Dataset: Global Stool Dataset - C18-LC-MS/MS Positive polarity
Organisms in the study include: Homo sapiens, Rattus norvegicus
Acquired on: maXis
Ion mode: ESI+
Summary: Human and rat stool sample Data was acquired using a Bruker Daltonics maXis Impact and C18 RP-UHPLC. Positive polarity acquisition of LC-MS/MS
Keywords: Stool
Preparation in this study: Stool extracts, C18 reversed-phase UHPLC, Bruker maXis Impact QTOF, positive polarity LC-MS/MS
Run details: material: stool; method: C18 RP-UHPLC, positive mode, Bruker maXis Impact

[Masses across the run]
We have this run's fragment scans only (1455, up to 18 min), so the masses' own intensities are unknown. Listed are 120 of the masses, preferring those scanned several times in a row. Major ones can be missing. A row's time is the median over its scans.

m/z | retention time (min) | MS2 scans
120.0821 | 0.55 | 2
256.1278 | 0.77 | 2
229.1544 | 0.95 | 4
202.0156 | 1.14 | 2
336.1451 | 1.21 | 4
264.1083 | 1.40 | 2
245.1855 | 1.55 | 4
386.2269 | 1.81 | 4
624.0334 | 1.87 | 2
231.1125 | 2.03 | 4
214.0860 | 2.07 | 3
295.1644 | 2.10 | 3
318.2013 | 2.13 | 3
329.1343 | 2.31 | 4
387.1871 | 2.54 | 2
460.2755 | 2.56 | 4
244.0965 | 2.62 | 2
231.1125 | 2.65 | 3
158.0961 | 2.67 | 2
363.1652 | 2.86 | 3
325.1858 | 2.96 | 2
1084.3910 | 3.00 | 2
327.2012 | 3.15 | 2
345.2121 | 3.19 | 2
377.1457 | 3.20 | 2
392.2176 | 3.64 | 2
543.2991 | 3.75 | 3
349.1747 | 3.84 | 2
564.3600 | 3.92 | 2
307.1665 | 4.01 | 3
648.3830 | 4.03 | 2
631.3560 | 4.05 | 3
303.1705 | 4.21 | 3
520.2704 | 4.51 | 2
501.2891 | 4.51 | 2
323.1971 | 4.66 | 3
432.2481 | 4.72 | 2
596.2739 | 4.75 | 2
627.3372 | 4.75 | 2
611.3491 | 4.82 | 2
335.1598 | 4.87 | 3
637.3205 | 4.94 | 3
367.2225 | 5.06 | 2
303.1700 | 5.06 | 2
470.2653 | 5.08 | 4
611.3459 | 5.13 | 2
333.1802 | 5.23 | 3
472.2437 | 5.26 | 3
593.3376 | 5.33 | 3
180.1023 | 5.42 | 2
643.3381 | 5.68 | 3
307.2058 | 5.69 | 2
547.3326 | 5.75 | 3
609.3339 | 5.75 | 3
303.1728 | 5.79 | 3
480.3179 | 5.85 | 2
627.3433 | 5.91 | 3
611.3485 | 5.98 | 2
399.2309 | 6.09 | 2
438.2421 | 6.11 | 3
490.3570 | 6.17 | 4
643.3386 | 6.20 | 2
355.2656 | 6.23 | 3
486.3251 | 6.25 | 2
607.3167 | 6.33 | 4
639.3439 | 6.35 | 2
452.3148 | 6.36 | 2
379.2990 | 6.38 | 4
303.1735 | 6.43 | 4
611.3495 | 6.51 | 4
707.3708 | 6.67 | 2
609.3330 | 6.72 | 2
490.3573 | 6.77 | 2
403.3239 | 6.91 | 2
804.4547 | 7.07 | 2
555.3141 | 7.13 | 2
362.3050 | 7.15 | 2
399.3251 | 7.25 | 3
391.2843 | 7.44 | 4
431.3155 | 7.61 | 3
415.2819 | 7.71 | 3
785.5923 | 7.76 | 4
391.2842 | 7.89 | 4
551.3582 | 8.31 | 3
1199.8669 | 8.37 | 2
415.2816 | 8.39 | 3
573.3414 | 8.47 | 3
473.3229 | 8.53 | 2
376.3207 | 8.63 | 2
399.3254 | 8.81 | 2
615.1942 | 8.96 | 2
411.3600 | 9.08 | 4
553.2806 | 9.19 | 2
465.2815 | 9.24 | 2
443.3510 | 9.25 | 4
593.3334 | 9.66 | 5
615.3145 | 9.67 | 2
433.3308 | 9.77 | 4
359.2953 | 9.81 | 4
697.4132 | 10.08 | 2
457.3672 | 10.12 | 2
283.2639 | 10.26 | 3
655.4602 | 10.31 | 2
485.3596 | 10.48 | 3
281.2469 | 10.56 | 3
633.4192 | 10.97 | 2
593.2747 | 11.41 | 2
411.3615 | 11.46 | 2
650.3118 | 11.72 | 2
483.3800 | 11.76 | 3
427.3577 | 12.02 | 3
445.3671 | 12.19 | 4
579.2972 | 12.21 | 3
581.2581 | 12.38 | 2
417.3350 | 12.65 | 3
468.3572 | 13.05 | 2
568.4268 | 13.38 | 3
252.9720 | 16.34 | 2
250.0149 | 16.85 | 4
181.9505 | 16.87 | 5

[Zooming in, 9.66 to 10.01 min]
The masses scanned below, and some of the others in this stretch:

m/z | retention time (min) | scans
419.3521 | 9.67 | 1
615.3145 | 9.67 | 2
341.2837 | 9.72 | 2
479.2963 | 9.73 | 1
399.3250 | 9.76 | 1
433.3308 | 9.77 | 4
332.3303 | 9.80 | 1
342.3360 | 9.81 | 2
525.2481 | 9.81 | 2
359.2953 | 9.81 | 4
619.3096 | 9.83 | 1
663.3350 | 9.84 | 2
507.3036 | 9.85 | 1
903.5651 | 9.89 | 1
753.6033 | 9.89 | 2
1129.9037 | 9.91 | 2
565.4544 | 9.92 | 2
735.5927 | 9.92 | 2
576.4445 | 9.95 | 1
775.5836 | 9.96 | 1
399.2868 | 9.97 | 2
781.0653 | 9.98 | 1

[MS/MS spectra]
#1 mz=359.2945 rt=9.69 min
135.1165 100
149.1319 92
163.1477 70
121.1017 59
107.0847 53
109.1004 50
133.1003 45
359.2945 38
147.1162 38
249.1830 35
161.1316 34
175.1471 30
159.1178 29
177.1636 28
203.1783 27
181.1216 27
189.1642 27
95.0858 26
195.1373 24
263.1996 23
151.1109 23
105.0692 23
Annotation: Lithocholic acid, C24H40O3, [M+H-H2O]+, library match (level 2). SMILES C1(C(C)CCC(=O)O)CCC2C3CCC4CC(O)CCC4(C)C3CCC12C. Belongs to Lipids and lipid-like molecules / Steroids and steroid derivatives.
Peaks: 359.2945 C24H39O2+ precursor | 263.1996 C17H27O2+ (loss of C7H12) | 203.1783 C15H23+ (loss of C9H16O2) | 195.1373 C12H19O2+ (loss of C12H20) | 189.1642 C14H21+ (loss of C10H18O2) | 181.1216 C11H17O2+ (loss of C13H22) | 177.1636 C13H21+ (loss of C11H18O2) | 175.1471 C13H19+ (loss of C11H20O2) | 163.1477 C12H19+ (loss of C12H20O2) | 161.1316 C12H17+ (loss of C12H22O2) | 151.1109 C10H15O+ | 149.1319 C11H17+ | 147.1162 C11H15+ | 135.1165 C10H15+ | 133.1003 C10H13+ | 121.1017 C9H13+ | 109.1004 C8H13+ | 107.0847 C8H11+ | 105.0692 C8H9+ | 95.0858 C7H11+

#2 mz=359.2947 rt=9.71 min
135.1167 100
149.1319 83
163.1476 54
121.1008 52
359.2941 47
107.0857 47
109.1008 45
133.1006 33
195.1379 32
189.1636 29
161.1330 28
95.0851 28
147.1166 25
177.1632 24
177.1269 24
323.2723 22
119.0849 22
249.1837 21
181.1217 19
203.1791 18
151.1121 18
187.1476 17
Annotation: The ion is C24H39O2+. Confidence 1.00. Class: Steroids and steroid derivatives.
Peaks: 359.2941 C24H39O2+ precursor | 323.2723 C24H35+ (loss of 2 H2O) | 249.1837 C16H25O2+ (loss of C8H14) | 203.1791 C15H23+ (loss of C9H16O2) | 195.1379 C12H19O2+ (loss of C12H20) | 189.1636 C14H21+ (loss of C10H18O2) | 187.1476 C14H19+ (loss of C10H20O2) | 181.1217 C11H17O2+ (loss of C13H22) | 177.1632 C13H21+ (loss of C11H18O2) | 177.1269 C12H17O+ (loss of C12H22O) | 163.1476 C12H19+ (loss of C12H20O2) | 161.1330 C12H17+ (loss of C12H22O2) | 151.1121 C10H15O+ | 149.1319 C11H17+ | 147.1166 C11H15+ | 135.1167 C10H15+ | 133.1006 C10H13+ | 121.1008 C9H13+ | 119.0849 C9H11+ | 109.1008 C8H13+ | 107.0857 C8H11+ | 95.0851 C7H11+

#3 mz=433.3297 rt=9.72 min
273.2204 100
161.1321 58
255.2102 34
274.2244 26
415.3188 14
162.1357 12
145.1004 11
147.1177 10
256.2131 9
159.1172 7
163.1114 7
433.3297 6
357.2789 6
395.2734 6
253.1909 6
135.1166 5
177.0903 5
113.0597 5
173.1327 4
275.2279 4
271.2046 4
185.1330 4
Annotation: Likely formula C27H44O4 ([M+H]+, ion C27H45O4+). Confidence 0.95.
Peaks: 433.3297 C27H45O4+ precursor | 415.3188 C27H43O3+ (loss of H2O) | 357.2789 C24H37O2+ (loss of C3H8O2) | 273.2204 C19H29O+ (loss of C8H16O3) | 255.2102 C19H27+ (loss of C8H18O4) | 177.0903 C11H13O2+ | 173.1327 C13H17+ | 163.1114 C11H15O+ | 161.1321 C12H17+ | 159.1172 C12H15+ | 145.1004 C11H13+ | 135.1166 C10H15+ | 113.0597 C6H9O2+

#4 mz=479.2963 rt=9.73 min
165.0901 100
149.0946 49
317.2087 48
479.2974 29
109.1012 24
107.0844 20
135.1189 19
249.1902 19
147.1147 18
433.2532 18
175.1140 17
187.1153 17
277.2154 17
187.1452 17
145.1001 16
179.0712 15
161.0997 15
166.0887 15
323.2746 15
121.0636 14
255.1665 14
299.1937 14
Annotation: Mass differences fit C2H6O to 433.2532. Small ions: 109.1012 C8H13+.

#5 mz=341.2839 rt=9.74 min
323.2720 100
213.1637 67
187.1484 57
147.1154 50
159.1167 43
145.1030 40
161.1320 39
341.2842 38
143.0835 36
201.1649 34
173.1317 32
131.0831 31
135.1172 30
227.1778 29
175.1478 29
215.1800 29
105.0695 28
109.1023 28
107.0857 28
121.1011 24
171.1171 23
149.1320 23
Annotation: Likely formula C24H40O3 ([M+H-2H2O]+, ion C24H37O+). Confidence 0.77. Class: Steroids and steroid derivatives.
Peaks: 341.2842 C24H37O+ precursor | 323.2720 C24H35+ (loss of H2O) | 213.1637 C16H21+ (loss of C8H16O) | 187.1484 C14H19+ (loss of C10H18O) | 175.1478 C13H19+ (loss of C11H18O) | 173.1317 C13H17+ (loss of C11H20O) | 171.1171 C13H15+ (loss of C11H22O) | 161.1320 C12H17+ (loss of C12H20O) | 159.1167 C12H15+ (loss of C12H22O) | 149.1320 C11H17+ (loss of C13H20O) | 135.1172 C10H15+ | 121.1011 C9H13+ | 107.0857 C8H11+ | 105.0695 C8H9+
Possible structures (probability): CC(CCC=O)C1CCC2C3C(O)CC4CCCCC4(C)C3CC(O)C12C as [M+H-2H2O]+ (0.06) | CC(CCC=O)C1CCC2C3CCC4CC(=O)CCC4(C)C3CCC12C as [M+H-H2O]+ (0.05) | Lithocholic acid, CC(CCC(=O)O)C1CCC2C3CCC4CC(O)CCC4(C)C3CCC12C as [M+H-2H2O]+ (0.04) | CC(CCC=O)C1CCC2C3CC(O)C4CC(O)CCC4(C)C3CCC12C as [M+H-2H2O]+ (0.03) | something else (0.82)

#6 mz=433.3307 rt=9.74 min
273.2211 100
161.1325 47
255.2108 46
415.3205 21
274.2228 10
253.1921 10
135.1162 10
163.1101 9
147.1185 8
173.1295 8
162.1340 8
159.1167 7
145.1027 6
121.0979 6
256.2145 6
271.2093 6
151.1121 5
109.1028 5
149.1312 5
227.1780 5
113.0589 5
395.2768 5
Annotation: Likely formula C27H44O4 ([M+H]+, ion C27H45O4+). Confidence 0.94.
Peaks: 415.3205 C27H43O3+ (loss of H2O) | 273.2211 C19H29O+ (loss of C8H16O3) | 255.2108 C19H27+ (loss of C8H18O4) | 227.1780 C17H23+ | 161.1325 C12H17+ | 159.1167 C12H15+ | 151.1121 C10H15O+ | 149.1312 C11H17+ | 135.1162 C10H15+ | 113.0589 C6H9O2+

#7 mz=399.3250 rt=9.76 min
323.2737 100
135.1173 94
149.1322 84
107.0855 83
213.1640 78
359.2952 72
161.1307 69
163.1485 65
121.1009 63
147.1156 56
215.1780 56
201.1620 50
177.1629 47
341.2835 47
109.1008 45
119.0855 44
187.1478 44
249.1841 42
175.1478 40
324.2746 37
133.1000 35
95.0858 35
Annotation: The ion is C27H43O2+. Confidence 1.00. Class: Steroids and steroid derivatives.
Peaks: 341.2835 C24H37O+ (loss of C3H6O) | 323.2737 C24H35+ (loss of C3H8O2) | 249.1841 C16H25O2+ (loss of C11H18) | 215.1780 C16H23+ (loss of C11H20O2) | 213.1640 C16H21+ (loss of C11H22O2) | 187.1478 C14H19+ | 177.1629 C13H21+ | 175.1478 C13H19+ | 163.1485 C12H19+ | 149.1322 C11H17+ | 147.1156 C11H15+ | 135.1173 C10H15+ | 133.1000 C10H13+ | 121.1009 C9H13+ | 119.0855 C9H11+ | 109.1008 C8H13+ | 107.0855 C8H11+ | 95.0858 C7H11+

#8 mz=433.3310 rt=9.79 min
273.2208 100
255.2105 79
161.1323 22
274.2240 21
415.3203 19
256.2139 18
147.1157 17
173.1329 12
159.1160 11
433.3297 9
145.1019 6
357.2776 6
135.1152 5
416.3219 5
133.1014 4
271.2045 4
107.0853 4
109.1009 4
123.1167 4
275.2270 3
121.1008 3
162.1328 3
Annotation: The ion is C27H45O4+. Confidence 1.00.
Peaks: 433.3297 C27H45O4+ precursor | 415.3203 C27H43O3+ (loss of H2O) | 357.2776 C24H37O2+ (loss of C3H8O2) | 273.2208 C19H29O+ (loss of C8H16O3) | 271.2045 C19H27O+ (loss of C8H18O3) | 255.2105 C19H27+ (loss of C8H18O4) | 173.1329 C13H17+ | 161.1323 C12H17+ | 159.1160 C12H15+ | 147.1157 C11H15+ | 133.1014 C10H13+ | 107.0853 C8H11+

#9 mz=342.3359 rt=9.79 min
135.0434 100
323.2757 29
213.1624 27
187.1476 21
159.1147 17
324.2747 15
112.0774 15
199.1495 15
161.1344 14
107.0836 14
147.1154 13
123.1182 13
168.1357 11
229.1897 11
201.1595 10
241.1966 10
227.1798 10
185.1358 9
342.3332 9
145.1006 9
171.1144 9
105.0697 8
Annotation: Small ions: 105.0697 C8H9+.

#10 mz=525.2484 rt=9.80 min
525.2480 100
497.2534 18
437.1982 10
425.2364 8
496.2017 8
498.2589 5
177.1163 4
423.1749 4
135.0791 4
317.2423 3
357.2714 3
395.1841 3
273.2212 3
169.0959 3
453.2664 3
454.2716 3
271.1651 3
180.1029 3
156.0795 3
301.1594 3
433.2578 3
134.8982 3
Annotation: Mass differences fit CO to 497.2534.

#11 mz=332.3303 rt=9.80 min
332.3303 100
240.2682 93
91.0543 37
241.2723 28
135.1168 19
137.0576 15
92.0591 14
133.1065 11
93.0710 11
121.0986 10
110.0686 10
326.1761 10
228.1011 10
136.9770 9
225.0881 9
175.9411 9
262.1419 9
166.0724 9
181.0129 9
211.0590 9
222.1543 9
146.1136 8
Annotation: Tentatively Benzyl-dimethyl-tetradecylammonium, CCCCCCCCCCCCCC[N+](C)(C)Cc1ccccc1 or a related isomer (C23H42N, [M]+). Confidence 0.56. Class: Benzene and substituted derivatives.
Peaks: 332.3303 C23H42N+ precursor | 240.2682 C16H34N+ (loss of C7H8) | 135.1168 C10H15+ (loss of C13H27N) | 91.0543 C7H7+

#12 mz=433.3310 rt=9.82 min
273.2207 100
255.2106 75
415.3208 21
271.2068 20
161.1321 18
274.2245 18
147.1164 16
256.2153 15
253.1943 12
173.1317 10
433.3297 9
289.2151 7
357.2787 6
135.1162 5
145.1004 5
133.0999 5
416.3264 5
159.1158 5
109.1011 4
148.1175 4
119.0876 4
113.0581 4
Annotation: The ion is C27H45O4+. Confidence 1.00.
Peaks: 433.3297 C27H45O4+ precursor | 415.3208 C27H43O3+ (loss of H2O) | 357.2787 C24H37O2+ (loss of C3H8O2) | 289.2151 C19H29O2+ (loss of C8H16O2) | 273.2207 C19H29O+ (loss of C8H16O3) | 255.2106 C19H27+ (loss of C8H18O4) | 173.1317 C13H17+ | 161.1321 C12H17+ | 159.1158 C12H15+ | 147.1164 C11H15+ | 145.1004 C11H13+ | 135.1162 C10H15+ | 133.0999 C10H13+ | 109.1011 C8H13+

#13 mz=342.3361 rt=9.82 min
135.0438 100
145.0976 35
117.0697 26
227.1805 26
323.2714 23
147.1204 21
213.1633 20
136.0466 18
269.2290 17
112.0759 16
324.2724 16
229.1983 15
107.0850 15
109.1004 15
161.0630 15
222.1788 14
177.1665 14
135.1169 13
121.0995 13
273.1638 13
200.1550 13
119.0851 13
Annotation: Small ions: 135.1169 C10H15+, 119.0851 C9H11+, 117.0697 C9H9+, 112.0759 C6H10NO+, 109.1004 C8H13+, 107.0850 C8H11+.

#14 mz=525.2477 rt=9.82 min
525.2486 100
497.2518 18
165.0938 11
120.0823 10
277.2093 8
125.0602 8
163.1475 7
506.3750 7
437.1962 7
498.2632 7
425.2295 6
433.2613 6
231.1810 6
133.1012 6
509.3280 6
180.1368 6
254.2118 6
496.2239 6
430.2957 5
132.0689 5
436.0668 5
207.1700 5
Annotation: Mass differences fit CO to 497.2518. Small ions: 163.1475 C12H19+, 133.1012 C10H13+.

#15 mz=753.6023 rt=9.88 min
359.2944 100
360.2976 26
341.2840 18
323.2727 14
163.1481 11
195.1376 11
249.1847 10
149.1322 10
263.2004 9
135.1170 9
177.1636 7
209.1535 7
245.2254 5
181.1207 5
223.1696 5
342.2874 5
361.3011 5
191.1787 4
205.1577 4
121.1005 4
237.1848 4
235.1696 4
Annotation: Appears at about the same time as scan 1, and the two masses fit one molecule, C24H40O3, as [M+H-H2O]+ there and [2M+H]+ here. That would make the ion C48H81O6+.
Peaks: 359.2944 C24H39O2+ | 341.2840 C24H37O+ | 323.2727 C24H35+ | 263.2004 C17H27O2+ | 249.1847 C16H25O2+ | 245.2254 C18H29+ | 237.1848 C15H25O2+ | 223.1696 C14H23O2+ | 209.1535 C13H21O2+ | 205.1577 C14H21O+ | 195.1376 C12H19O2+ | 191.1787 C14H23+ | 177.1636 C13H21+ | 163.1481 C12H19+ | 149.1322 C11H17+ | 135.1170 C10H15+ | 121.1005 C9H13+

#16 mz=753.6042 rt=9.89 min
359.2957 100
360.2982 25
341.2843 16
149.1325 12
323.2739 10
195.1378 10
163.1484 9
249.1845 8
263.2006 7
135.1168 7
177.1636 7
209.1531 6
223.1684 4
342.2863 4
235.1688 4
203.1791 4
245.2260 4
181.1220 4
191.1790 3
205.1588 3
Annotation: This mass peaks at the same time as that of scan 1, and together they fit one molecule, C24H40O3, as [M+H-H2O]+ there and [2M+H]+ here. So this ion is probably C48H81O6+.

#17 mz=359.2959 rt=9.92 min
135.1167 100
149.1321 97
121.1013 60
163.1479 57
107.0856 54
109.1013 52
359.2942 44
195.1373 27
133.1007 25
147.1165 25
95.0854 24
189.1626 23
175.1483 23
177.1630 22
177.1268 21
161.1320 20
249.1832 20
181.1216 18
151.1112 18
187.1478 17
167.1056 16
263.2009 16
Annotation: The ion is C24H39O2+. Confidence 1.00. Class: Steroids and steroid derivatives. Possibly formed in the source.
Peaks: 359.2942 C24H39O2+ precursor | 263.2009 C17H27O2+ (loss of C7H12) | 195.1373 C12H19O2+ (loss of C12H20) | 189.1626 C14H21+ (loss of C10H18O2) | 187.1478 C14H19+ (loss of C10H20O2) | 181.1216 C11H17O2+ (loss of C13H22) | 177.1630 C13H21+ (loss of C11H18O2) | 177.1268 C12H17O+ (loss of C12H22O) | 175.1483 C13H19+ (loss of C11H20O2) | 167.1056 C10H15O2+ (loss of C14H24) | 163.1479 C12H19+ (loss of C12H20O2) | 161.1320 C12H17+ (loss of C12H22O2) | 151.1112 C10H15O+ | 149.1321 C11H17+ | 147.1165 C11H15+ | 135.1167 C10H15+ | 133.1007 C10H13+ | 121.1013 C9H13+ | 109.1013 C8H13+ | 107.0856 C8H11+ | 95.0854 C7H11+

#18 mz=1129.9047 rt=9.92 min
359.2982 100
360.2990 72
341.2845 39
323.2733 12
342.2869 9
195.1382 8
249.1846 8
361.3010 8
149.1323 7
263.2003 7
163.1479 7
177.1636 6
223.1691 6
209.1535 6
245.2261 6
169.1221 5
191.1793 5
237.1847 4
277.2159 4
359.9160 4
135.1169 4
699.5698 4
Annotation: Small ions: 169.1221 C10H17O2+, 163.1479 C12H19+, 149.1323 C11H17+.

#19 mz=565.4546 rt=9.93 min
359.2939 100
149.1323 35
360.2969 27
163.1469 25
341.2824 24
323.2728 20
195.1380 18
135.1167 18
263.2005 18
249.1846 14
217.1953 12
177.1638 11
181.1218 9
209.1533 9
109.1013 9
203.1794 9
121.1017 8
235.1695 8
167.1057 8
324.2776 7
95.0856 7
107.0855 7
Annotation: Small ions: 149.1323 C11H17+, 135.1167 C10H15+, 109.1013 C8H13+, 107.0855 C8H11+, 95.0856 C7H11+.

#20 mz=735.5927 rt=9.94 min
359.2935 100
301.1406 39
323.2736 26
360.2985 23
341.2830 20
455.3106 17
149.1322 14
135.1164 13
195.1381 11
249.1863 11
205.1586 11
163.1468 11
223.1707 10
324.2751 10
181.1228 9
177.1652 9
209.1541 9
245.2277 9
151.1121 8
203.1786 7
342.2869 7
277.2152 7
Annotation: Tentatively CC(CCC(=O)OC1CCC2(C)C(CCC3C2CCC2(C)C(C(C)CCC(=O)O)CCC32)C1)C1CCC2C3CCC4CC(O)CCC4(C)C3CCC12C or a related isomer (C48H78O5, [M+H]+). Confidence 0.51.
Peaks: 359.2935 C24H39O2+ | 341.2830 C24H37O+ | 323.2736 C24H35+ | 277.2152 C18H29O2+ | 209.1541 C13H21O2+ | 205.1586 C14H21O+ | 203.1786 C15H23+ | 195.1381 C12H19O2+ | 181.1228 C11H17O2+ | 151.1121 C10H15O+ | 149.1322 C11H17+ | 135.1164 C10H15+
Possible structures for C48H78O5 [M+H]+ (probability): CC(CCC(=O)OC1CCC2(C)C(CCC3C2CCC2(C)C(C(C)CCC(=O)O)CCC32)C1)C1CCC2C3CCC4CC(O)CCC4(C)C3CCC12C (0.25) | CC(CCC(=O)OC(=O)CCC(C)C1CCC2C3CCC4CC(O)CCC4(C)C3CCC12C)C1CCC2C3CCC4CC(O)CCC4(C)C3CCC12C (0.04) | something else (0.71)

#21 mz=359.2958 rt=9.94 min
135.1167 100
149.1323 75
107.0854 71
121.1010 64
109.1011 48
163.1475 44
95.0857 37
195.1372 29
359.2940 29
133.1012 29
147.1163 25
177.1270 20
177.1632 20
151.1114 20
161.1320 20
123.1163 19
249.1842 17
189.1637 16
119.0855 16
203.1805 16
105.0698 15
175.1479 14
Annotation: The ion is C24H39O2+. Confidence 1.00. Class: Steroids and steroid derivatives. Possibly formed in the source.
Peaks: 359.2940 C24H39O2+ precursor | 249.1842 C16H25O2+ (loss of C8H14) | 195.1372 C12H19O2+ (loss of C12H20) | 189.1637 C14H21+ (loss of C10H18O2) | 177.1632 C13H21+ (loss of C11H18O2) | 177.1270 C12H17O+ (loss of C12H22O) | 175.1479 C13H19+ (loss of C11H20O2) | 163.1475 C12H19+ (loss of C12H20O2) | 161.1320 C12H17+ (loss of C12H22O2) | 151.1114 C10H15O+ | 149.1323 C11H17+ | 147.1163 C11H15+ | 135.1167 C10H15+ | 133.1012 C10H13+ | 123.1163 C9H15+ | 121.1010 C9H13+ | 119.0855 C9H11+ | 109.1011 C8H13+ | 107.0854 C8H11+ | 105.0698 C8H9+ | 95.0857 C7H11+

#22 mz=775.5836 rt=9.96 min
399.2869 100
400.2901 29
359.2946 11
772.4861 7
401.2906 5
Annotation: The ion is C48H80NaO6+. Confidence 1.00. Class: Steroids and steroid derivatives.
Peaks: 399.2869 C24H40NaO3+ | 359.2946 C24H39O2+

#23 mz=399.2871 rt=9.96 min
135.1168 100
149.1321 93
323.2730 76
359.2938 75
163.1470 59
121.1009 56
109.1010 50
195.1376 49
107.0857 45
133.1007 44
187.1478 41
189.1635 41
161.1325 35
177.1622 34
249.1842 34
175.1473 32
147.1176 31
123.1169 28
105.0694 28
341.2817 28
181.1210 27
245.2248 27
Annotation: Neutral formula C24H40O3 ([M+Na]+); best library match Lithocholic acid, SMILES CC(CCC(=O)O)C1CCC2C3CCC4CC(O)CCC4(C)C3CCC12C.
Peaks: 359.2938 C24H39O2+ (loss of HNaO) | 341.2817 C22H38NaO+ (loss of C2H2O2) | 323.2730 C24H35+ | 249.1842 C16H25O2+ (loss of C8H15NaO) | 195.1376 C12H19O2+ | 189.1635 C14H21+ | 187.1478 C14H19+ | 181.1210 C11H17O2+ | 175.1473 C13H19+ | 163.1470 C12H19+ | 161.1325 C12H17+ | 149.1321 C11H17+ | 135.1168 C10H15+ | 133.1007 C10H13+ | 123.1169 C9H15+ | 121.1009 C9H13+ | 109.1010 C8H13+ | 107.0857 C8H11+

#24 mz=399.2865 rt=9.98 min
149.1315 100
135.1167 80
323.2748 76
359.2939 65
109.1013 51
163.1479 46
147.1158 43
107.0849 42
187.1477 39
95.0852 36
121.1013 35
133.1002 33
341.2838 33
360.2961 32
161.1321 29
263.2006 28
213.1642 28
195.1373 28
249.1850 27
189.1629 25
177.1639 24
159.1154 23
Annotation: Putatively Lithocholic acid (C24H40O3, [M+Na]+): C(=O)(O)CCC(C)C1CCC2C3CCC4CC(O)CCC4(C)C3CCC12C.
Peaks: 359.2939 C24H39O2+ (loss of HNaO) | 341.2838 C24H37O+ | 263.2006 C17H27O2+ (loss of C7H13NaO) | 249.1850 C16H25O2+ (loss of C8H15NaO) | 213.1642 C16H21+ | 195.1373 C12H19O2+ | 189.1629 C14H21+ | 187.1477 C14H19+ | 177.1639 C13H21+ | 163.1479 C12H19+ | 161.1321 C12H17+ | 149.1315 C11H17+ | 147.1158 C11H15+ | 135.1167 C10H15+ | 133.1002 C10H13+ | 121.1013 C9H13+ | 109.1013 C8H13+ | 107.0849 C8H11+ | 95.0852 C7H11+

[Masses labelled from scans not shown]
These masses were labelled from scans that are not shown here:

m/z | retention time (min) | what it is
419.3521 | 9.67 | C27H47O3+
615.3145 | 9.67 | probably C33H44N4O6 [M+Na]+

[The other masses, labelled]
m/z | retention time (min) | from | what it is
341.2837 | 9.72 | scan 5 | probably C24H40O3 [M+H-2H2O]+
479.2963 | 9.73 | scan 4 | unknown
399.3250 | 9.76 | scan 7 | C27H43O2+
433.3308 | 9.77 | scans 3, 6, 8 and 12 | probably C27H44O4 [M+H]+
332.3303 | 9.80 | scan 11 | tentatively Benzyl-dimethyl-tetradecylammonium or an isomer, C23H42N [M]+, usually a lab contaminant
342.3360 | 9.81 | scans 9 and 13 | unknown
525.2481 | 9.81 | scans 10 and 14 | unknown
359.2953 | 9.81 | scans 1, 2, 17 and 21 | putatively Lithocholic acid, C24H40O3 [M+H-H2O]+
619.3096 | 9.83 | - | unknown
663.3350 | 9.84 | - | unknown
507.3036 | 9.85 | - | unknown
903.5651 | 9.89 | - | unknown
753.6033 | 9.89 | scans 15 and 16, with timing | probably [2M+H]+ of the molecule that gives 359.2953 (putatively Lithocholic acid)
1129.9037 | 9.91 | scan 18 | unknown
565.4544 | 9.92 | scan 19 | unknown
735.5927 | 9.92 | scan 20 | tentatively CC(CCC(=O)OC1CCC2(C)C(CCC3C2CCC2(C)C(C(C)CCC(=O)O)CCC32)C1)C1CCC2C3CCC4CC(O)CCC4(C)C3CCC12C or an isomer, C48H78O5 [M+H]+
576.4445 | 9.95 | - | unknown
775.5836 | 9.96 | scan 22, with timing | probably [2M+Na]+ of the molecule that gives 399.2868 (putatively Lithocholic acid)
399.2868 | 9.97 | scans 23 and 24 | putatively Lithocholic acid, C24H40O3 [M+Na]+
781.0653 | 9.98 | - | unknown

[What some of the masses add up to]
- At 9.81 min, 2 masses probably come from one molecule, putatively Lithocholic acid (C24H40O3): 359.2953 [M+H-H2O]+ and 753.6033 [2M+H]+.
- At 9.97 min, 2 masses probably come from one molecule, putatively Lithocholic acid (C24H40O3): 399.2868 [M+Na]+ and 775.5836 [2M+Na]+.